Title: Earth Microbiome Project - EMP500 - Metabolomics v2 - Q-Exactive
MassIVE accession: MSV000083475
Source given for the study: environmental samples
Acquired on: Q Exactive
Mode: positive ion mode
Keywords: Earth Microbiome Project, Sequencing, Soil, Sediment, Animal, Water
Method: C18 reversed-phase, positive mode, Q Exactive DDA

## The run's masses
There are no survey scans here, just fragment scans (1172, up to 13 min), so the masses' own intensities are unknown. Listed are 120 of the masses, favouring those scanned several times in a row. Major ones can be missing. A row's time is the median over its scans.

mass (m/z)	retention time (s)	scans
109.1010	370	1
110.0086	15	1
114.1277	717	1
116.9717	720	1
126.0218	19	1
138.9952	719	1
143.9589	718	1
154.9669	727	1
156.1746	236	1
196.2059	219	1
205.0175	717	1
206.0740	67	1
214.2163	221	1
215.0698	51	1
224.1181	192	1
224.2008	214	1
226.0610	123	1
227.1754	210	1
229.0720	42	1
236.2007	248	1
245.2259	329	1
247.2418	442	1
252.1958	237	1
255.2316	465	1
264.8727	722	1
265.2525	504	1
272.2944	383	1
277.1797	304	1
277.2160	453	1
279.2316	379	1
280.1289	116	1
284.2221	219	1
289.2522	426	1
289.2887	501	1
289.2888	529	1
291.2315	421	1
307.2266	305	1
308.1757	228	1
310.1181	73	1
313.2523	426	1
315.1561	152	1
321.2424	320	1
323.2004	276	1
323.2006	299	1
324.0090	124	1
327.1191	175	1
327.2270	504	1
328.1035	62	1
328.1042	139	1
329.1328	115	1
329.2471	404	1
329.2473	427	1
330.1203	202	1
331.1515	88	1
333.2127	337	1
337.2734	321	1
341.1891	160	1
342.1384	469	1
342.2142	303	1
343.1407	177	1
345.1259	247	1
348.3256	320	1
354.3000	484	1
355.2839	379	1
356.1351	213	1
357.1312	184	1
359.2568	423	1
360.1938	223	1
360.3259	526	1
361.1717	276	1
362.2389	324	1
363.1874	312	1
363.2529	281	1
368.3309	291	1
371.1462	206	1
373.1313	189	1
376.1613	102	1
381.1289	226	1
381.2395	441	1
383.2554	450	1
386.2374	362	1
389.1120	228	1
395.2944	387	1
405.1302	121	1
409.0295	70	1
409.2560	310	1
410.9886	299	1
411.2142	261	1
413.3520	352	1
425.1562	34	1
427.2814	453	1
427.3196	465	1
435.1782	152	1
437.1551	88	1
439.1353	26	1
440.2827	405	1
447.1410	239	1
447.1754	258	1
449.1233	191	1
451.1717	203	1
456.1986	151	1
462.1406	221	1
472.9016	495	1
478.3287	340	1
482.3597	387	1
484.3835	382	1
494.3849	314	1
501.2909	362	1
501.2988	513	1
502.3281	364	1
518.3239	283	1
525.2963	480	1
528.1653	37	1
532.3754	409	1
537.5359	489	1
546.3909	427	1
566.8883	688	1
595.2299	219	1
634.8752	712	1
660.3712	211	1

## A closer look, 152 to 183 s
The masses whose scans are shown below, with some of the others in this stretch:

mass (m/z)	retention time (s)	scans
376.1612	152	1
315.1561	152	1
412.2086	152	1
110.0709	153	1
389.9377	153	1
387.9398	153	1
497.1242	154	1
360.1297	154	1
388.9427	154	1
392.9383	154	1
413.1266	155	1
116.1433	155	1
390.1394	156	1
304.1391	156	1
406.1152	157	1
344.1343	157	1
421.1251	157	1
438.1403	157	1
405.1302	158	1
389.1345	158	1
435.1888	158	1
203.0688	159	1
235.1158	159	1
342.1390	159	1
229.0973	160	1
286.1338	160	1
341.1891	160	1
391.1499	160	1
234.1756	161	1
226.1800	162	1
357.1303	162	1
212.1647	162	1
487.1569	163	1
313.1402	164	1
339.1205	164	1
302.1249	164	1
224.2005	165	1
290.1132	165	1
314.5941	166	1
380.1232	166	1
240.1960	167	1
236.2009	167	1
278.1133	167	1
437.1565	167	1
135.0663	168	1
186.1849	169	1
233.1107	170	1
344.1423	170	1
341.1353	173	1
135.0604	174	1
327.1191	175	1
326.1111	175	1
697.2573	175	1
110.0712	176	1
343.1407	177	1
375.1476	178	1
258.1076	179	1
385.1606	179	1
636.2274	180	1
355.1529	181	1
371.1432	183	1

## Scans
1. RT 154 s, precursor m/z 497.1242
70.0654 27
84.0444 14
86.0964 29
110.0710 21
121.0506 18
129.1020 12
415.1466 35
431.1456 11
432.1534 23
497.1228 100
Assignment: By mass alone: 129.1020 C6H13N2O+, 121.0506 C5H5N4+, 110.0710 C5H8N3+, 86.0964 C5H12N+, 84.0444 C4H6NO+, 70.0654 C4H8N+. Possible markers: 110.0710 (histidine immonium), 86.0964 (leucine or isoleucine immonium), 84.0444 (glutamate or glutamine fragment).

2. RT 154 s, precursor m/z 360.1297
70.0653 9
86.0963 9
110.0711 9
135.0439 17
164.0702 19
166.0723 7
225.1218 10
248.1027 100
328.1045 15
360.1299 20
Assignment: Mass differences fit CH4O to 328.1045. Formula candidates: C16H18N5O5+, score 0.53. If right, neutral C16H17N5O5, [M+H]+. If C16H18N5O5+: peaks explained: 328.1045 C15H14N5O4+, 248.1027 C12H14N3O3+, 166.0723 C6H8N5O+, 164.0702 C9H10NO2+, 135.0439 C8H7O2+, 110.0711 C5H8N3+, 86.0963 C5H12N+, 70.0653 C4H8N+.

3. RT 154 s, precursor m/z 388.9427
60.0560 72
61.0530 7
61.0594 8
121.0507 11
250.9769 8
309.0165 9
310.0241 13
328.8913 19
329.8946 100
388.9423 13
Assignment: Tentative composition C11H12Br2N5O+. What was isolated is the M+1 isotope of that ion.

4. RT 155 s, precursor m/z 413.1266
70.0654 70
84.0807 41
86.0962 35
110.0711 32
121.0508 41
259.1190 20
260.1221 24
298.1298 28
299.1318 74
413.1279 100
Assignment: By mass alone: 121.0508 C5H5N4+, 110.0711 C5H8N3+, 86.0962 C5H12N+, 84.0807 C5H10N+, 70.0654 C4H8N+. Possible markers: 110.0711 (histidine immonium), 86.0962 (leucine or isoleucine immonium), 84.0807 (lysine or pipecolate immonium).

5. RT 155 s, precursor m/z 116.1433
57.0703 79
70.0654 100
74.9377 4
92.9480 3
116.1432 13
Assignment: Tentative composition C7H18N+.

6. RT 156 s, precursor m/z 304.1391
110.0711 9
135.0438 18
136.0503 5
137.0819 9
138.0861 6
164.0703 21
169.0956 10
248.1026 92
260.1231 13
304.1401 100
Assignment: Likely formula C14H17N5O3 ([M+H]+, ion C14H18N5O3+).
Peak assignments: 304.1401: C14H18N5O3+ precursor | 248.1026: C12H14N3O3+ loss of C2H4N2 | 169.0956: C6H11N5O+• | 164.0703: C9H10NO2+ | 137.0819: C6H9N4+ | 136.0503: C6H6N3O+ | 135.0438: C8H7O2+ | 110.0711: C5H8N3+

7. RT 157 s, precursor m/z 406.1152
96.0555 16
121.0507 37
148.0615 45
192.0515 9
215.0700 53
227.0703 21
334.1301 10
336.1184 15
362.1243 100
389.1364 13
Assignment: Mass differences fit CO2 to 362.1243. By mass alone: 148.0615 C6H6N5+, 121.0507 C5H5N4+, 96.0555 C4H6N3+. Formula candidates: C20H16N5O5+, score 0.08.

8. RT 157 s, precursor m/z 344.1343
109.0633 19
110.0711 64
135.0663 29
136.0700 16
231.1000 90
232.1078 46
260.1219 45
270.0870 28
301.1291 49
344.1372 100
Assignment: Mass differences fit HNCO to 301.1291. By mass alone: 135.0663 C6H7N4+, 110.0711 C5H8N3+. Possible markers: 110.0711 (histidine immonium).

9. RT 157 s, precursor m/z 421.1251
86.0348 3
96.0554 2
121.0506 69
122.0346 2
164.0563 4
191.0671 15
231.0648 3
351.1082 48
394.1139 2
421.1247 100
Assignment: Formula candidates: C20H17N6O5+, score 0.51. If right, neutral C20H16N6O5, [M+H]+. If C20H17N6O5+: peaks explained: 351.1082 C18H15N4O4+, 231.0648 C13H11O4+, 191.0671 C7H7N6O+, 164.0563 C6H6N5O+, 121.0506 C5H5N4+.

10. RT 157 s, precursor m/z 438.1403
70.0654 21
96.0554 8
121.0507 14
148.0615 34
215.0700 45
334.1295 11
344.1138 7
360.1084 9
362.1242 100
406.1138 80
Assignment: Likely formula C21H19N5O6 ([M+H]+, ion C21H20N5O6+).
Peak assignments: 406.1138: C20H16N5O5+ loss of CH4O | 362.1242: C19H16N5O3+ loss of C2H4O3 | 360.1084: C19H14N5O3+ loss of C2H6O3 | 344.1138: C19H14N5O2+ loss of C2H6O4 | 334.1295: C18H16N5O2+ | 215.0700: C13H11O3+ | 148.0615: C6H6N5+ | 121.0507: C5H5N4+ | 96.0554: C4H6N3+ | 70.0654: C4H8N+

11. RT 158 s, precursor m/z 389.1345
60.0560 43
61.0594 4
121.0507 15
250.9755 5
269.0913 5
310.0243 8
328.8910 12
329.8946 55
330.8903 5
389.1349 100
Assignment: By mass alone: 121.0507 C5H5N4+.

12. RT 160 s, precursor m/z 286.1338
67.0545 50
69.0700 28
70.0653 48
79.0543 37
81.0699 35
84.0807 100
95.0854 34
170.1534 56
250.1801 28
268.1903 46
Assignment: By mass alone: 95.0854 C7H11+, 84.0807 C5H10N+, 81.0699 C6H9+, 79.0543 C6H7+, 70.0653 C4H8N+, 69.0700 C5H9+, 67.0545 C5H7+. Possible markers: 84.0807 (lysine or pipecolate immonium), 70.0653 (proline immonium).

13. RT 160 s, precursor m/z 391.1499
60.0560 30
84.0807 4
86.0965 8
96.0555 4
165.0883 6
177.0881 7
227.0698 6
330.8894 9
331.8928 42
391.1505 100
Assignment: By mass alone: 96.0555 C4H6N3+, 86.0965 C5H12N+, 84.0807 C5H10N+. Possible markers: 86.0965 (leucine or isoleucine immonium).

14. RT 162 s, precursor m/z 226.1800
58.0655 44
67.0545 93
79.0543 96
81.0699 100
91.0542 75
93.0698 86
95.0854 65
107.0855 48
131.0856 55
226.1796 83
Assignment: Composition C13H24NO2+; not identified further.
Peak assignments: 226.1796: C13H24NO2+ precursor | 131.0856: C10H11+ | 107.0855: C8H11+ | 95.0854: C7H11+ | 93.0698: C7H9+ | 91.0542: C7H7+ | 81.0699: C6H9+ | 79.0543: C6H7+ | 67.0545: C5H7+ | 58.0655: C3H8N+

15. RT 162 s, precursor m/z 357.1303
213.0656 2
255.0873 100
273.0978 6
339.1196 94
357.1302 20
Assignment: Mass differences fit H2O to 339.1196.

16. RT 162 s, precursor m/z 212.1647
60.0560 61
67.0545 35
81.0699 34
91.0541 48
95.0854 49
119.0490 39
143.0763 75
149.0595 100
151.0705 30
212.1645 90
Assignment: Composition C12H22NO2+; not identified further. A better scan would help confirm this.
Peak assignments: 212.1645: C12H22NO2+ precursor | 95.0854: C7H11+ | 91.0541: C7H7+ | 81.0699: C6H9+ | 67.0545: C5H7+

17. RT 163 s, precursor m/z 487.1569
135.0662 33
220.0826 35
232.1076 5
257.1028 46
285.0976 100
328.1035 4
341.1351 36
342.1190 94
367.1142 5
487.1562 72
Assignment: By mass alone: 135.0662 C6H7N4+. Formula candidates: C21H23N6O8+, score 0.49.

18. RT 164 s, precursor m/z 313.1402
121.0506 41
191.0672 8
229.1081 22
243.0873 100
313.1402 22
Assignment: Tentative composition C15H17N6O2+.
Peak assignments: 313.1402: C15H17N6O2+ precursor | 243.0873: C12H11N4O2+ loss of C3H6N2 | 229.1081: C12H13N4O+ loss of C3H4N2O | 191.0672: C7H7N6O+ | 121.0506: C5H5N4+

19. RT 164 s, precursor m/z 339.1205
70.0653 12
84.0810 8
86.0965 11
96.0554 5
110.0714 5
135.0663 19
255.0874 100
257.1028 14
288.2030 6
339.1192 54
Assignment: By mass alone: 135.0663 C6H7N4+, 110.0714 C5H8N3+, 86.0965 C5H12N+, 84.0810 C5H10N+, 70.0653 C4H8N+.

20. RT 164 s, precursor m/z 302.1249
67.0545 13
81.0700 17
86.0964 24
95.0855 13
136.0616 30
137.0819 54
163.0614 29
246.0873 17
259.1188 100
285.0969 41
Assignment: Tentative composition C14H16N5O3+.
Peak assignments: 285.0969: C14H13N4O3+ loss of NH3 | 259.1188: C13H15N4O2+ loss of HNCO | 246.0873: C12H12N3O3+ loss of C2H4N2 | 163.0614: C7H7N4O+ | 137.0819: C6H9N4+ | 136.0616: C5H6N5+ | 95.0855: C7H11+ | 81.0700: C6H9+ | 67.0545: C5H7+

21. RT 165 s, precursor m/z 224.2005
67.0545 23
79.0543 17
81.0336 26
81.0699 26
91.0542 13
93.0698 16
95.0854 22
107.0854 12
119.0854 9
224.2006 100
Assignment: Likely formula C14H25NO ([M+H]+, ion C14H26NO+).
Peak assignments: 224.2006: C14H26NO+ precursor | 119.0854: C9H11+ | 107.0854: C8H11+ | 95.0854: C7H11+ | 93.0698: C7H9+ | 91.0542: C7H7+ | 81.0699: C6H9+ | 81.0336: C5H5O+ | 79.0543: C6H7+ | 67.0545: C5H7+

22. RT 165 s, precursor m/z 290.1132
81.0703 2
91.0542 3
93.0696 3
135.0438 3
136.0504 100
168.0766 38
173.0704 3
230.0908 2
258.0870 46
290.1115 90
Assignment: Likely formula C14H15N3O4 ([M+H]+, ion C14H16N3O4+).
Peak assignments: 290.1115: C14H16N3O4+ precursor | 258.0870: C13H12N3O3+ loss of CH4O | 168.0766: C7H10N3O2+ | 136.0504: C6H6N3O+

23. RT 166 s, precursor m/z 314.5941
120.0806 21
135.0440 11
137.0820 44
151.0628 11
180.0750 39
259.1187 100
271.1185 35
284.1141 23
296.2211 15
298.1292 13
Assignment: No confident match or formula.

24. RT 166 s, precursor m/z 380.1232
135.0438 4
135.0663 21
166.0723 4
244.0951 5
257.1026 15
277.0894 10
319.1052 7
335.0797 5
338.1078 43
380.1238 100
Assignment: By mass alone: 166.0723 C6H8N5O+, 135.0663 C6H7N4+.

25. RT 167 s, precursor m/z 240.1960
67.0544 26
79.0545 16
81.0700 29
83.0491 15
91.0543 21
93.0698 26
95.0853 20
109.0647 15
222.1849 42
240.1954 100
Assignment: Composition C14H26NO2+; not identified further.
Peak assignments: 240.1954: C14H26NO2+ precursor | 222.1849: C14H24NO+ loss of H2O | 109.0647: C7H9O+ | 95.0853: C7H11+ | 93.0698: C7H9+ | 91.0543: C7H7+ | 83.0491: C5H7O+ | 81.0700: C6H9+ | 79.0545: C6H7+ | 67.0544: C5H7+

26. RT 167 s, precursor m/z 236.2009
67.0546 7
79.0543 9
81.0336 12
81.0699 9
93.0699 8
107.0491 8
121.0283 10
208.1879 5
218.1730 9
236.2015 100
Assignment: Composition C15H26NO+; not identified further.
Peak assignments: 236.2015: C15H26NO+ precursor | 107.0491: C7H7O+ | 93.0699: C7H9+ | 81.0699: C6H9+ | 81.0336: C5H5O+ | 79.0543: C6H7+ | 67.0546: C5H7+

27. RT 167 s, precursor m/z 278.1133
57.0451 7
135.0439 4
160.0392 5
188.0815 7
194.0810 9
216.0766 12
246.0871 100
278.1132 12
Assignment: Likely formula C13H15N3O4 ([M+H]+, ion C13H16N3O4+).
Peak assignments: 278.1132: C13H16N3O4+ precursor | 246.0871: C12H12N3O3+ loss of CH4O | 216.0766: C11H10N3O2+ loss of C2H6O2 | 194.0810: C10H12NO3+ loss of C3H4N2O | 188.0815: C10H10N3O+ loss of C3H6O3 | 160.0392: C9H6NO2+ | 57.0451: C2H5N2+

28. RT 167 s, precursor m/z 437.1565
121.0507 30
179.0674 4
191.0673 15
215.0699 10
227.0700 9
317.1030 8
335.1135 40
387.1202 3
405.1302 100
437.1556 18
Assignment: Tentative composition C21H21N6O5+.
Peak assignments: 437.1556: C21H21N6O5+ precursor | 405.1302: C20H17N6O4+ loss of CH4O | 335.1135: C18H15N4O3+ | 317.1030: C18H13N4O2+ | 227.0700: C14H11O3+ | 215.0699: C13H11O3+ | 191.0673: C7H7N6O+ | 179.0674: C6H7N6O+ | 121.0507: C5H5N4+

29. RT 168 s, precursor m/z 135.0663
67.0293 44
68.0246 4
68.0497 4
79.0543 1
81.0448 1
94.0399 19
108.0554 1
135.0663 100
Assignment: Composition C6H7N4+; not identified further.
Peak assignments: 135.0663: C6H7N4+ precursor | 94.0399: C4H4N3+ loss of C2H3N | 68.0497: C4H6N+ loss of C2HN3 | 67.0293: C3H3N2+ loss of C3H4N2

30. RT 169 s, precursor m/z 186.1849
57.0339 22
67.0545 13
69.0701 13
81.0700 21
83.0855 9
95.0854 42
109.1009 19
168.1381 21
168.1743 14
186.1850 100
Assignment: Likely formula C11H23NO ([M+H]+, ion C11H24NO+).
Peak assignments: 186.1850: C11H24NO+ precursor | 168.1743: C11H22N+ loss of H2O | 109.1009: C8H13+ | 95.0854: C7H11+ | 83.0855: C6H11+ | 81.0700: C6H9+ | 69.0701: C5H9+ | 67.0545: C5H7+ | 57.0339: C3H5O+

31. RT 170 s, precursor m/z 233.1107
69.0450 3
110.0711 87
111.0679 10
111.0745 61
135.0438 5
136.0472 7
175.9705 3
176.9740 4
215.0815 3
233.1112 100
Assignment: Likely formula C12H13N3O2 ([M+H]+, ion C12H14N3O2+). Likely class: Benzodioxoles. What was isolated is the M+1 isotope of that ion.

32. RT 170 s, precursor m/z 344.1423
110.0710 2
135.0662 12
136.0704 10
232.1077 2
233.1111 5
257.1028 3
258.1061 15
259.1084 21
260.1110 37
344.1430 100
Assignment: By mass alone: 135.0662 C6H7N4+, 110.0710 C5H8N3+.

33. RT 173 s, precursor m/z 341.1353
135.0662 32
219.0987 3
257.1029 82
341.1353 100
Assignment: Likely formula C16H16N6O3 ([M+H]+, ion C16H17N6O3+).
Structure candidates for C16H16N6O3 [M+H]+, most likely first: clathridimine, CN1C(=N)NC(=Nc2nc(Cc3ccc4c(c3)OCO4)cn2C)C1=O (0.25) | Cc1noc(CNc2ncc(Cc3ccc4c(c3)OCO4)c(N)n2)n1 (in silico) (0.05) | something else (0.70)
Peak assignments: 341.1353: C16H17N6O3+ precursor | 257.1029: C13H13N4O2+ loss of C3H4N2O | 135.0662: C6H7N4+

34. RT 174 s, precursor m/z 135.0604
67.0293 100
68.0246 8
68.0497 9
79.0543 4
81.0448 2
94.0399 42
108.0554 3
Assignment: Unknown.

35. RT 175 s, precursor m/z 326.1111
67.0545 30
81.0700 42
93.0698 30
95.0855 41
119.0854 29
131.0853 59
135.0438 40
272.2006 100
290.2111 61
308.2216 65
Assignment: By mass alone: 131.0853 C10H11+, 119.0854 C9H11+, 95.0855 C7H11+, 93.0698 C7H9+, 81.0700 C6H9+, 67.0545 C5H7+.

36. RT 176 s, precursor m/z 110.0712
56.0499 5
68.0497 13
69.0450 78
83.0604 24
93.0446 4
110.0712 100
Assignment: Composition C5H8N3+; not identified further.
Peak assignments: 110.0712: C5H8N3+ precursor | 93.0446: C5H5N2+ loss of NH3 | 83.0604: C4H7N2+ loss of HCN | 69.0450: C3H5N2+ loss of C2H3N | 68.0497: C4H6N+ loss of CH2N2 | 56.0499: C3H6N+ loss of C2H2N2

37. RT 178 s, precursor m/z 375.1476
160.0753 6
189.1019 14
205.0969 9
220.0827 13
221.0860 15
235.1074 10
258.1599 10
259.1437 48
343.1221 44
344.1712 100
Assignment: Mass differences fit CH4O to 343.1221.

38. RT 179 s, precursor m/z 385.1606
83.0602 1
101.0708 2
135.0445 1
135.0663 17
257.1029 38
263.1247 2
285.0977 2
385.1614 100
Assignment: Tentative composition C18H21N6O4+.
Peak assignments: 385.1614: C18H21N6O4+ precursor | 285.0977: C14H13N4O3+ | 263.1247: C11H15N6O2+ | 257.1029: C13H13N4O2+ | 135.0663: C6H7N4+ | 101.0708: C4H9N2O+

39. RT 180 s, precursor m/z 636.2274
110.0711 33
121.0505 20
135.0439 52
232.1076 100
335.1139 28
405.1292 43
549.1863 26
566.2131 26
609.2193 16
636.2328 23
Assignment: By mass alone: 121.0505 C5H5N4+, 110.0711 C5H8N3+. Possible markers: 110.0711 (histidine immonium).

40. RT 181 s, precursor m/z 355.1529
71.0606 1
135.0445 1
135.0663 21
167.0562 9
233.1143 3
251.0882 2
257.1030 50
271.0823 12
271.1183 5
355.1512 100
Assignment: By mass alone: 167.0562 C6H7N4O2+, 135.0663 C6H7N4+.

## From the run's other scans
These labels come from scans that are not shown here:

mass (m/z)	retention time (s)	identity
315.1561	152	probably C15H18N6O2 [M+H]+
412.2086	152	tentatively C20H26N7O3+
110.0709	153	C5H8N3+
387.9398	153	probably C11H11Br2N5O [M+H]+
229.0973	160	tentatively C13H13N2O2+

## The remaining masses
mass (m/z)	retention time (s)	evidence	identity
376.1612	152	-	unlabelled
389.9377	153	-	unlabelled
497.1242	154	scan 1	unlabelled
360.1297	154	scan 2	unlabelled
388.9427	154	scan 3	perhaps an isotope peak of C11H12Br2N5O+
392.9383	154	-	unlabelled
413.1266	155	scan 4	unlabelled
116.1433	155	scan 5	tentatively C7H18N+
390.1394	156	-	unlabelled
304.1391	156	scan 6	probably C14H17N5O3 [M+H]+
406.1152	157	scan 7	unlabelled
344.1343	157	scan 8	unlabelled
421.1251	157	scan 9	unlabelled
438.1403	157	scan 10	probably C21H19N5O6 [M+H]+
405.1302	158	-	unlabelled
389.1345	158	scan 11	unlabelled
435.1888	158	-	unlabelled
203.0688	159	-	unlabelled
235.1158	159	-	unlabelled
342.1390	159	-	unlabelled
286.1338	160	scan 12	unlabelled
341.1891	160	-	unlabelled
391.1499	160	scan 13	unlabelled
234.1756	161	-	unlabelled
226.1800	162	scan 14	C13H24NO2+
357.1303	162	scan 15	unlabelled
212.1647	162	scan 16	probably C12H22NO2+
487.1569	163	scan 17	unlabelled
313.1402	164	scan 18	tentatively C15H17N6O2+
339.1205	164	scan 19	unlabelled
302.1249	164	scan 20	tentatively C14H16N5O3+
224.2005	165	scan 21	probably C14H25NO [M+H]+
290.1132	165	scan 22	probably C14H15N3O4 [M+H]+
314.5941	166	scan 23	unlabelled
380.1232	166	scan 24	unlabelled
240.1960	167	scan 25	C14H26NO2+
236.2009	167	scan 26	C15H26NO+
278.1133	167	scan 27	probably C13H15N3O4 [M+H]+
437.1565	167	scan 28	tentatively C21H21N6O5+
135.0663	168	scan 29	C6H7N4+
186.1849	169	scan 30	probably C11H23NO [M+H]+
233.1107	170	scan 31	perhaps an isotope peak of C12H14N3O2+
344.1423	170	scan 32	unlabelled
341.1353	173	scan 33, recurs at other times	probably C16H16N6O3 [M+H]+ (perhaps background, or a peak's tail)
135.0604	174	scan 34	unlabelled
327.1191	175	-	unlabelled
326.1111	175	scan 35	unlabelled
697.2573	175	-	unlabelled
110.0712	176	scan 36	C5H8N3+
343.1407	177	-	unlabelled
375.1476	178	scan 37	unlabelled
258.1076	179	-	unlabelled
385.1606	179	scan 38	tentatively C18H21N6O4+
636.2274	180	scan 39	unlabelled
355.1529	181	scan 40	unlabelled
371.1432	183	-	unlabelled